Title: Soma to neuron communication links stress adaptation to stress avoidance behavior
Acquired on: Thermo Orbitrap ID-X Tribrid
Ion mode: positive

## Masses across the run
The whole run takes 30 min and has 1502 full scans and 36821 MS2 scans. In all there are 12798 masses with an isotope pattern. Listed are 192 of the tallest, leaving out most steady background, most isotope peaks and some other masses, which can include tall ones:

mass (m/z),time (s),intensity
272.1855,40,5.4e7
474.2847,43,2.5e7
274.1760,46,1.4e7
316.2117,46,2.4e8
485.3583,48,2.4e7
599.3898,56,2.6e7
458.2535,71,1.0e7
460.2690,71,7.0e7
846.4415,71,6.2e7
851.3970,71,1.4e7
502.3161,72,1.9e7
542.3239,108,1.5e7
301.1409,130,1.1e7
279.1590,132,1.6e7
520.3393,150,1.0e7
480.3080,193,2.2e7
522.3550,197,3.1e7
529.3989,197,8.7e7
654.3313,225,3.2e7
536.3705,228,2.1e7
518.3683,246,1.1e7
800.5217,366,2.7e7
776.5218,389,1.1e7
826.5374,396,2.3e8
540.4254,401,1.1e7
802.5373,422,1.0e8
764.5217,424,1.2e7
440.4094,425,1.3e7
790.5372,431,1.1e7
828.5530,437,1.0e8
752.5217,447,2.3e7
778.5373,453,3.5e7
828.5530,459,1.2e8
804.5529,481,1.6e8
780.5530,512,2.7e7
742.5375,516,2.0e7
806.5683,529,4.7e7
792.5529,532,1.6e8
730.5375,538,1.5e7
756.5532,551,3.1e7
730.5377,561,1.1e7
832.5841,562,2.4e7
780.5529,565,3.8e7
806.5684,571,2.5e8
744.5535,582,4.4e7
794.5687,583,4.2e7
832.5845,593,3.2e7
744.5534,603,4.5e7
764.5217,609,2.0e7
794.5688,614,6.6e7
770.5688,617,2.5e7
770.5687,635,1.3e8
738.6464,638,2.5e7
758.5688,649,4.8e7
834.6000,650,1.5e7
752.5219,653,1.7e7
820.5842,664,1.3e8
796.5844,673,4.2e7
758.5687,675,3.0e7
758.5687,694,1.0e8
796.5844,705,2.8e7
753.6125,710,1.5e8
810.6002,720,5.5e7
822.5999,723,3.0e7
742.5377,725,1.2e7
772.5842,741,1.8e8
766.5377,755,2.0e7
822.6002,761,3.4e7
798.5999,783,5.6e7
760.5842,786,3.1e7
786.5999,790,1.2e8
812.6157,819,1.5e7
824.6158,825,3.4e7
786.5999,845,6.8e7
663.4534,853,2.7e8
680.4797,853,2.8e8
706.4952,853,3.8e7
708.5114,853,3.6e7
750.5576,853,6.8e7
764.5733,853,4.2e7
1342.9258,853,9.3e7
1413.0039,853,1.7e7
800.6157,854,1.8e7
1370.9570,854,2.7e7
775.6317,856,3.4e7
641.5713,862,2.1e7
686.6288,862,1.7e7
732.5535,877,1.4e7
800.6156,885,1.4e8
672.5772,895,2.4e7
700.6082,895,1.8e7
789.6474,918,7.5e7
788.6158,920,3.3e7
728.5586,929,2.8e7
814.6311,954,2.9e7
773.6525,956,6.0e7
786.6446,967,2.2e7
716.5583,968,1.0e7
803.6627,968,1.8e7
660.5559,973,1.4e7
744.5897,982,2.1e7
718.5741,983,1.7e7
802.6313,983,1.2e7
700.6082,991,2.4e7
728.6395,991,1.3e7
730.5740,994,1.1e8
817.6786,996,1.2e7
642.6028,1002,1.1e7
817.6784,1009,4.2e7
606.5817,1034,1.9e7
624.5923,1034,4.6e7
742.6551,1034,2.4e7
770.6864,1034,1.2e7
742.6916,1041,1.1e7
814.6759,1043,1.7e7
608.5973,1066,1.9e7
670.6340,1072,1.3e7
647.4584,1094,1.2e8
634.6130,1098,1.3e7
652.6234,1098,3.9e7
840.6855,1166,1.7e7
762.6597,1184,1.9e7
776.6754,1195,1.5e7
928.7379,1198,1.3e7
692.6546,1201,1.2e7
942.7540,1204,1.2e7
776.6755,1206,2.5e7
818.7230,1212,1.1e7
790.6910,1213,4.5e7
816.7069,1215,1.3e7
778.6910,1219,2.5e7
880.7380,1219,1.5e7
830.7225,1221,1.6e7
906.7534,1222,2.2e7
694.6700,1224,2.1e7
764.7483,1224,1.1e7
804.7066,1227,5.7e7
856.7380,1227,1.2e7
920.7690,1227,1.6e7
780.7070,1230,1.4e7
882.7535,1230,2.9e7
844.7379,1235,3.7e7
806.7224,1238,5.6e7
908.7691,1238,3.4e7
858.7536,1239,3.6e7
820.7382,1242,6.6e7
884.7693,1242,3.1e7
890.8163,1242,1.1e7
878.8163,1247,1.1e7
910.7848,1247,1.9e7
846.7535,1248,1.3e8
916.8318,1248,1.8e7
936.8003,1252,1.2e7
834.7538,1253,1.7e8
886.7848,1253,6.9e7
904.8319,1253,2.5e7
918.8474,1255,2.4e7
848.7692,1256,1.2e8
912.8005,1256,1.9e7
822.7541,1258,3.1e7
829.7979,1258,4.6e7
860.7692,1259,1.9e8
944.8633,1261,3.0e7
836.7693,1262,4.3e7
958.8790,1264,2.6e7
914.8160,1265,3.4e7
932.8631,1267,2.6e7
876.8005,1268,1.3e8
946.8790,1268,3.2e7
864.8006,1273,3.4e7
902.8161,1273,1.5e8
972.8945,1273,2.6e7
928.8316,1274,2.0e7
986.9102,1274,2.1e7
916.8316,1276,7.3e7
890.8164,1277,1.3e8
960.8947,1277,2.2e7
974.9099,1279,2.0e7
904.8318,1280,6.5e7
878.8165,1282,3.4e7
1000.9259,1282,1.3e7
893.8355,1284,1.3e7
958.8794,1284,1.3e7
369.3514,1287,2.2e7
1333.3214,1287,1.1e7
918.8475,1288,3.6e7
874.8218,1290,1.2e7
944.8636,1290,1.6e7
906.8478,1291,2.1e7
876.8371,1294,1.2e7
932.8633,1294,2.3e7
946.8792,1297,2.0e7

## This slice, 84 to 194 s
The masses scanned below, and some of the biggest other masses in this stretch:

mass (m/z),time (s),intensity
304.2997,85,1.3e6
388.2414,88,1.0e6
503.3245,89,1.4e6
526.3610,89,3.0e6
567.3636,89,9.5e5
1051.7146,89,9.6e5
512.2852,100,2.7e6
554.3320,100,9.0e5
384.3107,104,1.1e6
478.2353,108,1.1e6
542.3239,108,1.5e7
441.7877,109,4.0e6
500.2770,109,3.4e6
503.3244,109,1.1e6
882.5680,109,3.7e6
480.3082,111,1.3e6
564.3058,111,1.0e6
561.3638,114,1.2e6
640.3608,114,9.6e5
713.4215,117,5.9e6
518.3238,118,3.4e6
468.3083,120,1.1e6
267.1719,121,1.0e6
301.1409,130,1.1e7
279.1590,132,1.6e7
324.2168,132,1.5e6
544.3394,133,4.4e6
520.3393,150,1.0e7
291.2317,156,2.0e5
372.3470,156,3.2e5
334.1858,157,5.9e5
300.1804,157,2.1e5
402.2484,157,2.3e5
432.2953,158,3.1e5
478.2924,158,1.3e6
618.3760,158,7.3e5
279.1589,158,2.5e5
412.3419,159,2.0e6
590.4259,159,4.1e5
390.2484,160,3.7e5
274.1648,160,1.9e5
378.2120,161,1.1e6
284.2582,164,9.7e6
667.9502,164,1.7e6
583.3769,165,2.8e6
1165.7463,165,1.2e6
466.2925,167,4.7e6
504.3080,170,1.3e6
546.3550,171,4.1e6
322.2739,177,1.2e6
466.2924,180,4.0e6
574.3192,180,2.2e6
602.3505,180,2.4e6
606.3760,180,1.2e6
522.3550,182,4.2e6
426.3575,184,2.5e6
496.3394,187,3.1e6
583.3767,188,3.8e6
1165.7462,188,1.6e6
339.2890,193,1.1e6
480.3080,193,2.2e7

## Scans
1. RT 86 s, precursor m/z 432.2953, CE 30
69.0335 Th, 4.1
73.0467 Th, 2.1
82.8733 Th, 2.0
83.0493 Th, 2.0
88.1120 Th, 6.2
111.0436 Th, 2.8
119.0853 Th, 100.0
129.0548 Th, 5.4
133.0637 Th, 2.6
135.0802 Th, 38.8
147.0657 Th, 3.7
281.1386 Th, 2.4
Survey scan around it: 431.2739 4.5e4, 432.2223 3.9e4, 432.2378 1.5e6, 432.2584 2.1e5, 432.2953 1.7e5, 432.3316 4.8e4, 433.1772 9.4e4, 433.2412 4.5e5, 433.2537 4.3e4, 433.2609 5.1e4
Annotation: Ion formula probably C22H42NO7+. This ion alone may not settle the call. Estimated probability 0.71. The spectrum may be mixed.
Peak assignments: 135.0802 = C9H11O+; 129.0548 = C6H9O3+; 119.0853 = C9H11+; 88.1120 = C5H14N+; 69.0335 = C4H5O+

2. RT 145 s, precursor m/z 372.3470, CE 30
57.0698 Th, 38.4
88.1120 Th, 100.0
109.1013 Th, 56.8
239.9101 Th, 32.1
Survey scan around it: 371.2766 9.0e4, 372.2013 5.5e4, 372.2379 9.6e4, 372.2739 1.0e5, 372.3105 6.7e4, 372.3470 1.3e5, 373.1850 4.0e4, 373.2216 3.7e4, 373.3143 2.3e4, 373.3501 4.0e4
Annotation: Composition C22H46NO3+; not identified further. Estimated probability 0.92.
Peak assignments: 109.1013 = C8H13+; 88.1120 = C5H14N+; 57.0698 = C4H9+

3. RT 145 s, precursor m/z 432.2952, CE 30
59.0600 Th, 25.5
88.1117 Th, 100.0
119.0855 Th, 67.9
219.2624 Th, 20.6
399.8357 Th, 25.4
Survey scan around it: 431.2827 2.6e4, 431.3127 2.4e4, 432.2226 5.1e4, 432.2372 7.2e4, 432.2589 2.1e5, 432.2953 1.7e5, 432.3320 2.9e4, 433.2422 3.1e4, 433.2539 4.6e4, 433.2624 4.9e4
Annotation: Ion formula probably C22H42NO7+. A better scan would help confirm this. Estimated probability 0.71. The spectrum may be mixed.
Peak assignments: 119.0855 = C9H11+; 88.1117 = C5H14N+

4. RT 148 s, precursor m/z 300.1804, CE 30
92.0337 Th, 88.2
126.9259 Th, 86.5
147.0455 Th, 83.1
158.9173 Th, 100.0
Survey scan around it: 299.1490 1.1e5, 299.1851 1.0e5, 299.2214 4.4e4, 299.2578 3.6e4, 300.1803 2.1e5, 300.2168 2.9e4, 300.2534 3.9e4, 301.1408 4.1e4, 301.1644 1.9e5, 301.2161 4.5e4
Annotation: Ion formula probably C15H26NO5+. A better scan would help confirm this. Some main peaks are unassigned, so the spectrum may be mixed.

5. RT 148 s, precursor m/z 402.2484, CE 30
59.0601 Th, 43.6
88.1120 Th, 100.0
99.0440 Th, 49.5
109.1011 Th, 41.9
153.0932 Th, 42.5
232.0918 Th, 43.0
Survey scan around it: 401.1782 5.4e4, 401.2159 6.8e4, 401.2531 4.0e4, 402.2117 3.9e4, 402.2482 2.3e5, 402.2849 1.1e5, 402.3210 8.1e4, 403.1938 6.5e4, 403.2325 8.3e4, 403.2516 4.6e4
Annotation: Ion formula probably C20H36NO7+. A better scan would help confirm this. Estimated probability 0.80. The spectrum may be mixed.
Peak assignments: 109.1011 = C8H13+; 99.0440 = C5H7O2+; 88.1120 = C5H14N+

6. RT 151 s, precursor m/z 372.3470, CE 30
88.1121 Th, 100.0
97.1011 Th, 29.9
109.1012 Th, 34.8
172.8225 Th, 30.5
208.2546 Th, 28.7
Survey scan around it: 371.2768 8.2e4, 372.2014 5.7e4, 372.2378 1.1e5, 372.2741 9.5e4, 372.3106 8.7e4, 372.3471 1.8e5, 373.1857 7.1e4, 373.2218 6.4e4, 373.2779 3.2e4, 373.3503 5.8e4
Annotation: Composition C22H46NO3+; not identified further. Estimated probability 0.99.
Peak assignments: 109.1012 = C8H13+; 97.1011 = C7H13+; 88.1121 = C5H14N+

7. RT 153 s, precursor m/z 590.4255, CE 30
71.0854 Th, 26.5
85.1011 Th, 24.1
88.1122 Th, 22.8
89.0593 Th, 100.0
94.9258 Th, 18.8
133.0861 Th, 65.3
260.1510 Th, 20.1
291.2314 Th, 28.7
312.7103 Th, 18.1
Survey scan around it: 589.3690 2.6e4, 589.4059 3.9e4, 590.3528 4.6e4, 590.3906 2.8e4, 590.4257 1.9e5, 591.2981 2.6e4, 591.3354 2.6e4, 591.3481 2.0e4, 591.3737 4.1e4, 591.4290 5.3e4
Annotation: Composition C31H60NO9+; not identified further. Estimated probability 0.98. Likely class: Phenol ethers.
Peak assignments: 291.2314 = C19H31O2+; 85.1011 = C6H13+; 71.0854 = C5H11+

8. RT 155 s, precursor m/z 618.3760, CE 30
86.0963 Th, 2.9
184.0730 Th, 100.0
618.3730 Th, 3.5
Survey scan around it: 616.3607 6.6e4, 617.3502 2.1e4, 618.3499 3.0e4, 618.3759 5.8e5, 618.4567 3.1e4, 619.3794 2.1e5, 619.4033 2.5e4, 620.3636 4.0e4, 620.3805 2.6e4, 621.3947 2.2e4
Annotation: Ion formula probably C31H57NO9P+.
Peak assignments: 618.3730 = C31H57NO9P+ (precursor); 184.0730 = C5H15NO4P+

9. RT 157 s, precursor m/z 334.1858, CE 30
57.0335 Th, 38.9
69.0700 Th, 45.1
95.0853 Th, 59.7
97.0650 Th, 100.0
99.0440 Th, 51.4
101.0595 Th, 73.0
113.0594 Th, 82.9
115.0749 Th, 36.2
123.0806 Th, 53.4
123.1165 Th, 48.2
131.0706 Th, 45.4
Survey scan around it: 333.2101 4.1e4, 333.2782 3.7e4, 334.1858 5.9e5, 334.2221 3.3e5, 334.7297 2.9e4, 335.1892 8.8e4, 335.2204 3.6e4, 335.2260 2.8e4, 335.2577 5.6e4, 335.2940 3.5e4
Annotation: Composition C15H28NO7+; not identified further. Estimated probability 0.97.
Peak assignments: 131.0706 = C6H11O3+; 123.1165 = C9H15+; 123.0806 = C8H11O+; 115.0749 = C6H11O2+; 113.0594 = C6H9O2+; 101.0595 = C5H9O2+; 99.0440 = C5H7O2+; 97.0650 = C6H9O+; 95.0853 = C7H11+; 69.0700 = C5H9+; 57.0335 = C3H5O+

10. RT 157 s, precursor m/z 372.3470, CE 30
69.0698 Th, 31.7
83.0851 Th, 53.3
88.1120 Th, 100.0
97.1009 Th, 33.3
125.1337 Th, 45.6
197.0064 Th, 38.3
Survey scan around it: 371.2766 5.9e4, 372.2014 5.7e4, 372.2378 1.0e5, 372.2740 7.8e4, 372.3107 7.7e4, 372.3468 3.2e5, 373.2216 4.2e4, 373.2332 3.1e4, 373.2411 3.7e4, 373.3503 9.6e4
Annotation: Composition C22H46NO3+; not identified further. Estimated probability 0.94.
Peak assignments: 97.1009 = C7H13+; 88.1120 = C5H14N+; 83.0851 = C6H11+; 69.0698 = C5H9+

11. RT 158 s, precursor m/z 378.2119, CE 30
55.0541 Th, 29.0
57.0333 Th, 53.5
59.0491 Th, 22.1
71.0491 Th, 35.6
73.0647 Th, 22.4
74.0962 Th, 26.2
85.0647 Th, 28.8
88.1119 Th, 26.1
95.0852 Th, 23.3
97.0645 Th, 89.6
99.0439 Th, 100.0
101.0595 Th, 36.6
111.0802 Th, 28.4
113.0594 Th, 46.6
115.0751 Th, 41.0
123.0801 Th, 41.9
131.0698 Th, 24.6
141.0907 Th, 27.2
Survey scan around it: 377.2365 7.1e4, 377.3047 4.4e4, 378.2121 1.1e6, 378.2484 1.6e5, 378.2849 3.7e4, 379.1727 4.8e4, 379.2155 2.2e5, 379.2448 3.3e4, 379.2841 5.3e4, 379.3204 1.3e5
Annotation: Composition C17H32NO8+; not identified further. Estimated probability 0.91.
Peak assignments: 141.0907 = C8H13O2+; 131.0698 = C6H11O3+; 123.0801 = C8H11O+; 115.0751 = C6H11O2+; 113.0594 = C6H9O2+; 111.0802 = C7H11O+; 101.0595 = C5H9O2+; 99.0439 = C5H7O2+; 97.0645 = C6H9O+; 95.0852 = C7H11+; 85.0647 = C5H9O+; 73.0647 = C4H9O+; 71.0491 = C4H7O+; 59.0491 = C3H7O+; 57.0333 = C3H5O+; 55.0541 = C4H7+

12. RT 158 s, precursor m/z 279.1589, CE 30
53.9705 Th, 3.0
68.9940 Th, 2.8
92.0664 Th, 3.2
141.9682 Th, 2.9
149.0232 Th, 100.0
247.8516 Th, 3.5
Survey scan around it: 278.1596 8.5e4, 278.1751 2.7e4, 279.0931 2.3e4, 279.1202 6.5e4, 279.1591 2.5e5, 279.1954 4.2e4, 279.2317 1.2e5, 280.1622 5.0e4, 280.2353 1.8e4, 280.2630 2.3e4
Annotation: Composition C16H23O4+; not identified further. Estimated probability 0.98. Likely class: Benzene and substituted derivatives.
Peak assignments: 149.0232 = C8H5O3+ loss of C8H18O
Chance of each structure for C16H22O4 [M+H]+: Dibutyl phthalate, CCCCOC(=O)c1ccccc1C(=O)OCCCC 0.15; Octyl hydrogen phthalate, CCCCCCCCOC(=O)c1ccccc1C(=O)O 0.06; Diisobutyl phthalate, CC(C)COC(=O)c1ccccc1C(=O)OCC(C)C 0.05; other 0.74

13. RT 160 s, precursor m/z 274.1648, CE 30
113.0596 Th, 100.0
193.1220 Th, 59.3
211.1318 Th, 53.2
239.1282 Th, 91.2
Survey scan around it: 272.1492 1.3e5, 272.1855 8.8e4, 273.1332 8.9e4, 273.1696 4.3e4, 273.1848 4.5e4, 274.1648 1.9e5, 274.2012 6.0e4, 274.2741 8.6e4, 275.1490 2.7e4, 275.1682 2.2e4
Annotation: Ion C13H24NO5+, likely [M+NH4]+ of C13H20O5; structure open. Estimated probability 0.97.
Peak assignments: 239.1282 = C13H19O4+ loss of H2O + NH3; 211.1318 = C12H19O3+ loss of CH5NO2; 193.1220 = C12H17O2+; 113.0596 = C6H9O2+ loss of C7H15NO3

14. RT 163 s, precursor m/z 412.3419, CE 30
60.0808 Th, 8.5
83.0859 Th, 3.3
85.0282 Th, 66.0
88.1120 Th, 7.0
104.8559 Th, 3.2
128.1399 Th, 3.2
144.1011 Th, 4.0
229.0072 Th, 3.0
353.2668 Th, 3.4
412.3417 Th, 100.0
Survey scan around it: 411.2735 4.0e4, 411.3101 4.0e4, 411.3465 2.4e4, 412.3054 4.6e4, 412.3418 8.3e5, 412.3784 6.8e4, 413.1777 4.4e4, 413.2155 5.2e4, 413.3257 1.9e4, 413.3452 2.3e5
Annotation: Fragments are those of a acylcarnitine. Mass fits CAR 17:1, C24H45NO4, as [M+H]+.
Peak assignments: 412.3417 = C24H46NO4+ (precursor); 144.1011 = C7H14NO2+; 88.1120 = C5H14N+; 85.0282 = C4H5O2+; 83.0859 = C6H11+; 60.0808 = C3H10N+

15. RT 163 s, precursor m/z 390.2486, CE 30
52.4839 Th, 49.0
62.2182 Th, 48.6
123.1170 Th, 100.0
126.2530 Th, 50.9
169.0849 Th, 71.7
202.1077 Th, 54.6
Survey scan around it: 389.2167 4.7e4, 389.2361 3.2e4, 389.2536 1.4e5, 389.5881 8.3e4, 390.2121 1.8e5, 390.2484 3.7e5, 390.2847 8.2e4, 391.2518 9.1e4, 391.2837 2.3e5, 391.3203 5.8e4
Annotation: Ion formula probably C19H36NO7+. A better scan would help confirm this. Estimated probability 0.82. The spectrum may be mixed.
Peak assignments: 202.1077 = C9H16NO4+ loss of C10H20O3; 169.0849 = C9H13O3+; 123.1170 = C9H15+

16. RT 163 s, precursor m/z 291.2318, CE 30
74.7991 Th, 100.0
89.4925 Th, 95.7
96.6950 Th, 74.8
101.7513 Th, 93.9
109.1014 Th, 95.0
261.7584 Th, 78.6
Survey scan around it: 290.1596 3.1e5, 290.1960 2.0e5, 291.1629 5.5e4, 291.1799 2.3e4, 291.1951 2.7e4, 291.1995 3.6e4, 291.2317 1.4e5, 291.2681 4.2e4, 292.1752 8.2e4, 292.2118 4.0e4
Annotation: Elutes with scan 7, whose fragments include this mass, so it may be a piece formed before the scan. Going by this scan only: Ion formula probably C19H31O2+. This ion alone may not settle the call. Some main peaks are unassigned, so the spectrum may be mixed. The spectrum may be mixed.

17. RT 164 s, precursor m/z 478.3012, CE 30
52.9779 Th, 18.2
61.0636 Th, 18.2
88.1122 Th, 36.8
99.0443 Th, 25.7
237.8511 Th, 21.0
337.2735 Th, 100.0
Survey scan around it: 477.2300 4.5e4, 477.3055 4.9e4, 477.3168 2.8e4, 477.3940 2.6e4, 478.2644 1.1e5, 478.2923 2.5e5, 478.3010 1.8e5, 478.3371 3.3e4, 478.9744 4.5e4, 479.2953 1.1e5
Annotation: Ranked ion formulas (unconfirmed): C23H44NO9+, score 0.52. If C23H44NO9+: fragments: 337.2735 C21H37O3+, 99.0443 C5H7O2+. The spectrum may be mixed.

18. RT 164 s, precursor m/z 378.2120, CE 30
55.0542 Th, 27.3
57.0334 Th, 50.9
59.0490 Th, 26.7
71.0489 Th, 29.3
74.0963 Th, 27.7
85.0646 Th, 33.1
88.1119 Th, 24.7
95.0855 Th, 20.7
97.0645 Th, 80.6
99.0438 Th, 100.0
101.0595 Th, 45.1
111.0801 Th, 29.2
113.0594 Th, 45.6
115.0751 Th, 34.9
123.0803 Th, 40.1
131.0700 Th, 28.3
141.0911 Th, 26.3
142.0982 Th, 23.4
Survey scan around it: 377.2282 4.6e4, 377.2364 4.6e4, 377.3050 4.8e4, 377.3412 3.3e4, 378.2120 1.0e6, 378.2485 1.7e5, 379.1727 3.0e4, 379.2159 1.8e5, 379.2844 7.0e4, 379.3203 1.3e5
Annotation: Composition C17H32NO8+; not identified further. Estimated probability 0.91.
Peak assignments: 141.0911 = C8H13O2+; 131.0700 = C6H11O3+; 123.0803 = C8H11O+; 115.0751 = C6H11O2+; 113.0594 = C6H9O2+; 111.0801 = C7H11O+; 101.0595 = C5H9O2+; 99.0438 = C5H7O2+; 97.0645 = C6H9O+; 95.0855 = C7H11+; 85.0646 = C5H9O+; 71.0489 = C4H7O+; 59.0490 = C3H7O+; 57.0334 = C3H5O+; 55.0542 = C4H7+

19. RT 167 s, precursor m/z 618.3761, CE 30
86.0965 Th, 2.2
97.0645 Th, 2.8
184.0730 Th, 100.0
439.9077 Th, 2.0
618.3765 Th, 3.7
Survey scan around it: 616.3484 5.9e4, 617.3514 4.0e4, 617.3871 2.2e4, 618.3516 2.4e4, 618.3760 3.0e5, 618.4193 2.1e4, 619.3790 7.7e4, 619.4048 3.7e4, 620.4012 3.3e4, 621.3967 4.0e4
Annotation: Ion formula probably C31H57NO9P+. Estimated probability 0.64. Likely class: Glycerophospholipids.
Peak assignments: 618.3765 = C31H57NO9P+ (precursor); 184.0730 = C5H15NO4P+

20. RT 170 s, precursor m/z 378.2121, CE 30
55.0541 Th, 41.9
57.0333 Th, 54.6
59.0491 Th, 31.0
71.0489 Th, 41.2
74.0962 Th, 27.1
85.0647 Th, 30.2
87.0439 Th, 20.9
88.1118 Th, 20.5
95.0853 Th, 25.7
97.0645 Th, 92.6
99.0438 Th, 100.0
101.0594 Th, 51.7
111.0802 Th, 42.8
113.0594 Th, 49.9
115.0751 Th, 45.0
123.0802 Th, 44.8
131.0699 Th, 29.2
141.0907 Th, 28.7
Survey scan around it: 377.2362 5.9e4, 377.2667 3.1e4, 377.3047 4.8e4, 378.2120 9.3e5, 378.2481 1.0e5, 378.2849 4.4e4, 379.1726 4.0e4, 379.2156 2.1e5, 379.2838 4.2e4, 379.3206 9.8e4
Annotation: Composition C17H32NO8+; not identified further. A better scan would help confirm this. Estimated probability 0.96.
Peak assignments: 141.0907 = C8H13O2+; 131.0699 = C6H11O3+; 123.0802 = C8H11O+; 115.0751 = C6H11O2+; 113.0594 = C6H9O2+; 111.0802 = C7H11O+; 101.0594 = C5H9O2+; 99.0438 = C5H7O2+; 97.0645 = C6H9O+; 95.0853 = C7H11+; 87.0439 = C4H7O2+; 85.0647 = C5H9O+; 71.0489 = C4H7O+; 59.0491 = C3H7O+; 57.0333 = C3H5O+; 55.0541 = C4H7+

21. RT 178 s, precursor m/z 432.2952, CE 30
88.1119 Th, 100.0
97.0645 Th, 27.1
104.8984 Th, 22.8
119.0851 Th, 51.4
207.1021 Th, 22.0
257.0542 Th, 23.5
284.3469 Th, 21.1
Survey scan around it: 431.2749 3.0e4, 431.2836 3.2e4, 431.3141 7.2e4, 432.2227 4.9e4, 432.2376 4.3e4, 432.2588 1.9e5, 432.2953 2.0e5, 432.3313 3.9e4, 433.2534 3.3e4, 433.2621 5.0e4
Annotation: Ion formula probably C22H42NO7+. A better scan would help confirm this. Estimated probability 0.71. The spectrum may be mixed.
Peak assignments: 207.1021 = C12H15O3+; 119.0851 = C9H11+; 97.0645 = C6H9O+; 88.1119 = C5H14N+

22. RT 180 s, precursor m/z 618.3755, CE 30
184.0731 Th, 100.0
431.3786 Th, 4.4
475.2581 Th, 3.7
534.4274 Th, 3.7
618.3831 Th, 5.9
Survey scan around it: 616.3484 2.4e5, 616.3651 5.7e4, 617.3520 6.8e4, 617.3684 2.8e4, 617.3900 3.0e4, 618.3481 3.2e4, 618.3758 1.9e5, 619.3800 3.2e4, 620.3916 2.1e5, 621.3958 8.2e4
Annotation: Ion formula probably C31H57NO9P+. This ion alone may not settle the call. Estimated probability 0.68.
Peak assignments: 184.0731 = C5H15NO4P+

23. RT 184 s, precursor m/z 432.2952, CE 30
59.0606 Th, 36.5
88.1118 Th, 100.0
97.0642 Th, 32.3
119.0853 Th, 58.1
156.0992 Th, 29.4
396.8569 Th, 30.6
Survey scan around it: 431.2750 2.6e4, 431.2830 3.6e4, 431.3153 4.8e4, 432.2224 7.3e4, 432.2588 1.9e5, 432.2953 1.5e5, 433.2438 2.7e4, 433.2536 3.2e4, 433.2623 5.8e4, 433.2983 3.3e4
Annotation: Ion formula probably C22H42NO7+. A better scan would help confirm this. Estimated probability 0.71. The spectrum may be mixed.
Peak assignments: 119.0853 = C9H11+; 97.0642 = C6H9O+; 88.1118 = C5H14N+

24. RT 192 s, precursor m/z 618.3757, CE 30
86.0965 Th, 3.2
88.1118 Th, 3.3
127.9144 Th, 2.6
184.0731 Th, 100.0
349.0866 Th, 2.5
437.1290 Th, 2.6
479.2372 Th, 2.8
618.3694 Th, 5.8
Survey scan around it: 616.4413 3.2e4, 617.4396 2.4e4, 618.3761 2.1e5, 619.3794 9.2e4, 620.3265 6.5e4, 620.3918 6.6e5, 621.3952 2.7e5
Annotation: Ion formula probably C31H57NO9P+. Estimated probability 0.63. Likely class: Glycerophospholipids.
Peak assignments: 618.3694 = C31H57NO9P+ (precursor); 184.0731 = C5H15NO4P+

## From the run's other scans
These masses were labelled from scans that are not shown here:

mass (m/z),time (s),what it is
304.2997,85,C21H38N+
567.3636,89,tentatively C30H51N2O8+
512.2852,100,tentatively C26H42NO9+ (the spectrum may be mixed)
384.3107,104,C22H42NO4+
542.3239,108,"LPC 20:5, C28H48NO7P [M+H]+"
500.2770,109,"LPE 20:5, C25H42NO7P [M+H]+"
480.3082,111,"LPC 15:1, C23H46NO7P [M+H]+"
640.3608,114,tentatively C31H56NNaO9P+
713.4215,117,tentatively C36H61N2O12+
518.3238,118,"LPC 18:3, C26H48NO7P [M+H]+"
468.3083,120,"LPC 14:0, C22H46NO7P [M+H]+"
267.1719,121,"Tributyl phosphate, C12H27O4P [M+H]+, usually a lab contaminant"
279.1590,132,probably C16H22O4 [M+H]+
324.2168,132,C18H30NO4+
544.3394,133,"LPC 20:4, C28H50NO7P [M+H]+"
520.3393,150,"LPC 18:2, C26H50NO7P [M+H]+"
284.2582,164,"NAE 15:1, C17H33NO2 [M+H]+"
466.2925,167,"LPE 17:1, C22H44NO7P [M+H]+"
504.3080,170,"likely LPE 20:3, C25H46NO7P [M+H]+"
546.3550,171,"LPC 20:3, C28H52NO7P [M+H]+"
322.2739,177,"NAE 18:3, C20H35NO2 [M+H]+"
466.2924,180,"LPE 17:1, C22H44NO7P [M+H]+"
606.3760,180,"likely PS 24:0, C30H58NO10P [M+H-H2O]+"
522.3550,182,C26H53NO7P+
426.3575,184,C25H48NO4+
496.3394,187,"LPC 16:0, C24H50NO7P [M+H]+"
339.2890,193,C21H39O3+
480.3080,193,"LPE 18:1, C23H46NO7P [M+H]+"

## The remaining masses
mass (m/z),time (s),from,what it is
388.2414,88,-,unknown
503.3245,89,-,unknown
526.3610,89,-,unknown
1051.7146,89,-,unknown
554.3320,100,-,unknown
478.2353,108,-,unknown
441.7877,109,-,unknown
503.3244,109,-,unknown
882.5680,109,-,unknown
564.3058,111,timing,probably [M+Na]+ of the molecule that gives 542.3239 (LPC 20:5)
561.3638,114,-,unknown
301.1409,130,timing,probably [M+Na]+ of the molecule that gives 279.1590 (C16H22O4)
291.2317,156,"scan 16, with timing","C19H31O2+, probably an in-source fragment of the molecule that gives 590.4259 (C31H60NO9+)"
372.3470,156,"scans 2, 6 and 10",C22H46NO3+
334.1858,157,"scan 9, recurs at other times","C15H28NO7+ (perhaps background, or a peak's tail)"
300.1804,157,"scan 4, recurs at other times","tentatively C15H26NO5+ (the spectrum may be mixed) (perhaps background, or a peak's tail)"
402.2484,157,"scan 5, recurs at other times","tentatively C20H36NO7+ (the spectrum may be mixed) (perhaps background, or a peak's tail)"
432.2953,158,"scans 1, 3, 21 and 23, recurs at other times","tentatively C22H42NO7+ (the spectrum may be mixed) (perhaps background, or a peak's tail)"
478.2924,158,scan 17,unknown
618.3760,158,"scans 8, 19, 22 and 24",tentatively C31H57NO9P+
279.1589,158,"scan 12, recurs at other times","C16H23O4+ (perhaps background, or a peak's tail)"
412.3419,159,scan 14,"CAR 17:1, C24H45NO4 [M+H]+"
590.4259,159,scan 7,C31H60NO9+
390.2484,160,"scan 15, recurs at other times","tentatively C19H36NO7+ (the spectrum may be mixed) (perhaps background, or a peak's tail)"
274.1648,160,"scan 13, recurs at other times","probably C13H20O5 [M+NH4]+ (perhaps background, or a peak's tail)"
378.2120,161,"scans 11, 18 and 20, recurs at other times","C17H32NO8+ (perhaps background, or a peak's tail)"
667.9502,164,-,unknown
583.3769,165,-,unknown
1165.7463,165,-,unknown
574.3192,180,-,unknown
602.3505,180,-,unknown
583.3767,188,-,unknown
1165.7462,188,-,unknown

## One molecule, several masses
- At 108 s, 2 masses probably come from one molecule, LPC 20:5 (C28H48NO7P): 542.3239 [M+H]+ and 564.3058 [M+Na]+.
- At 132 s, 2 masses probably come from one molecule, C16H22O4: 279.1590 [M+H]+ and 301.1409 [M+Na]+.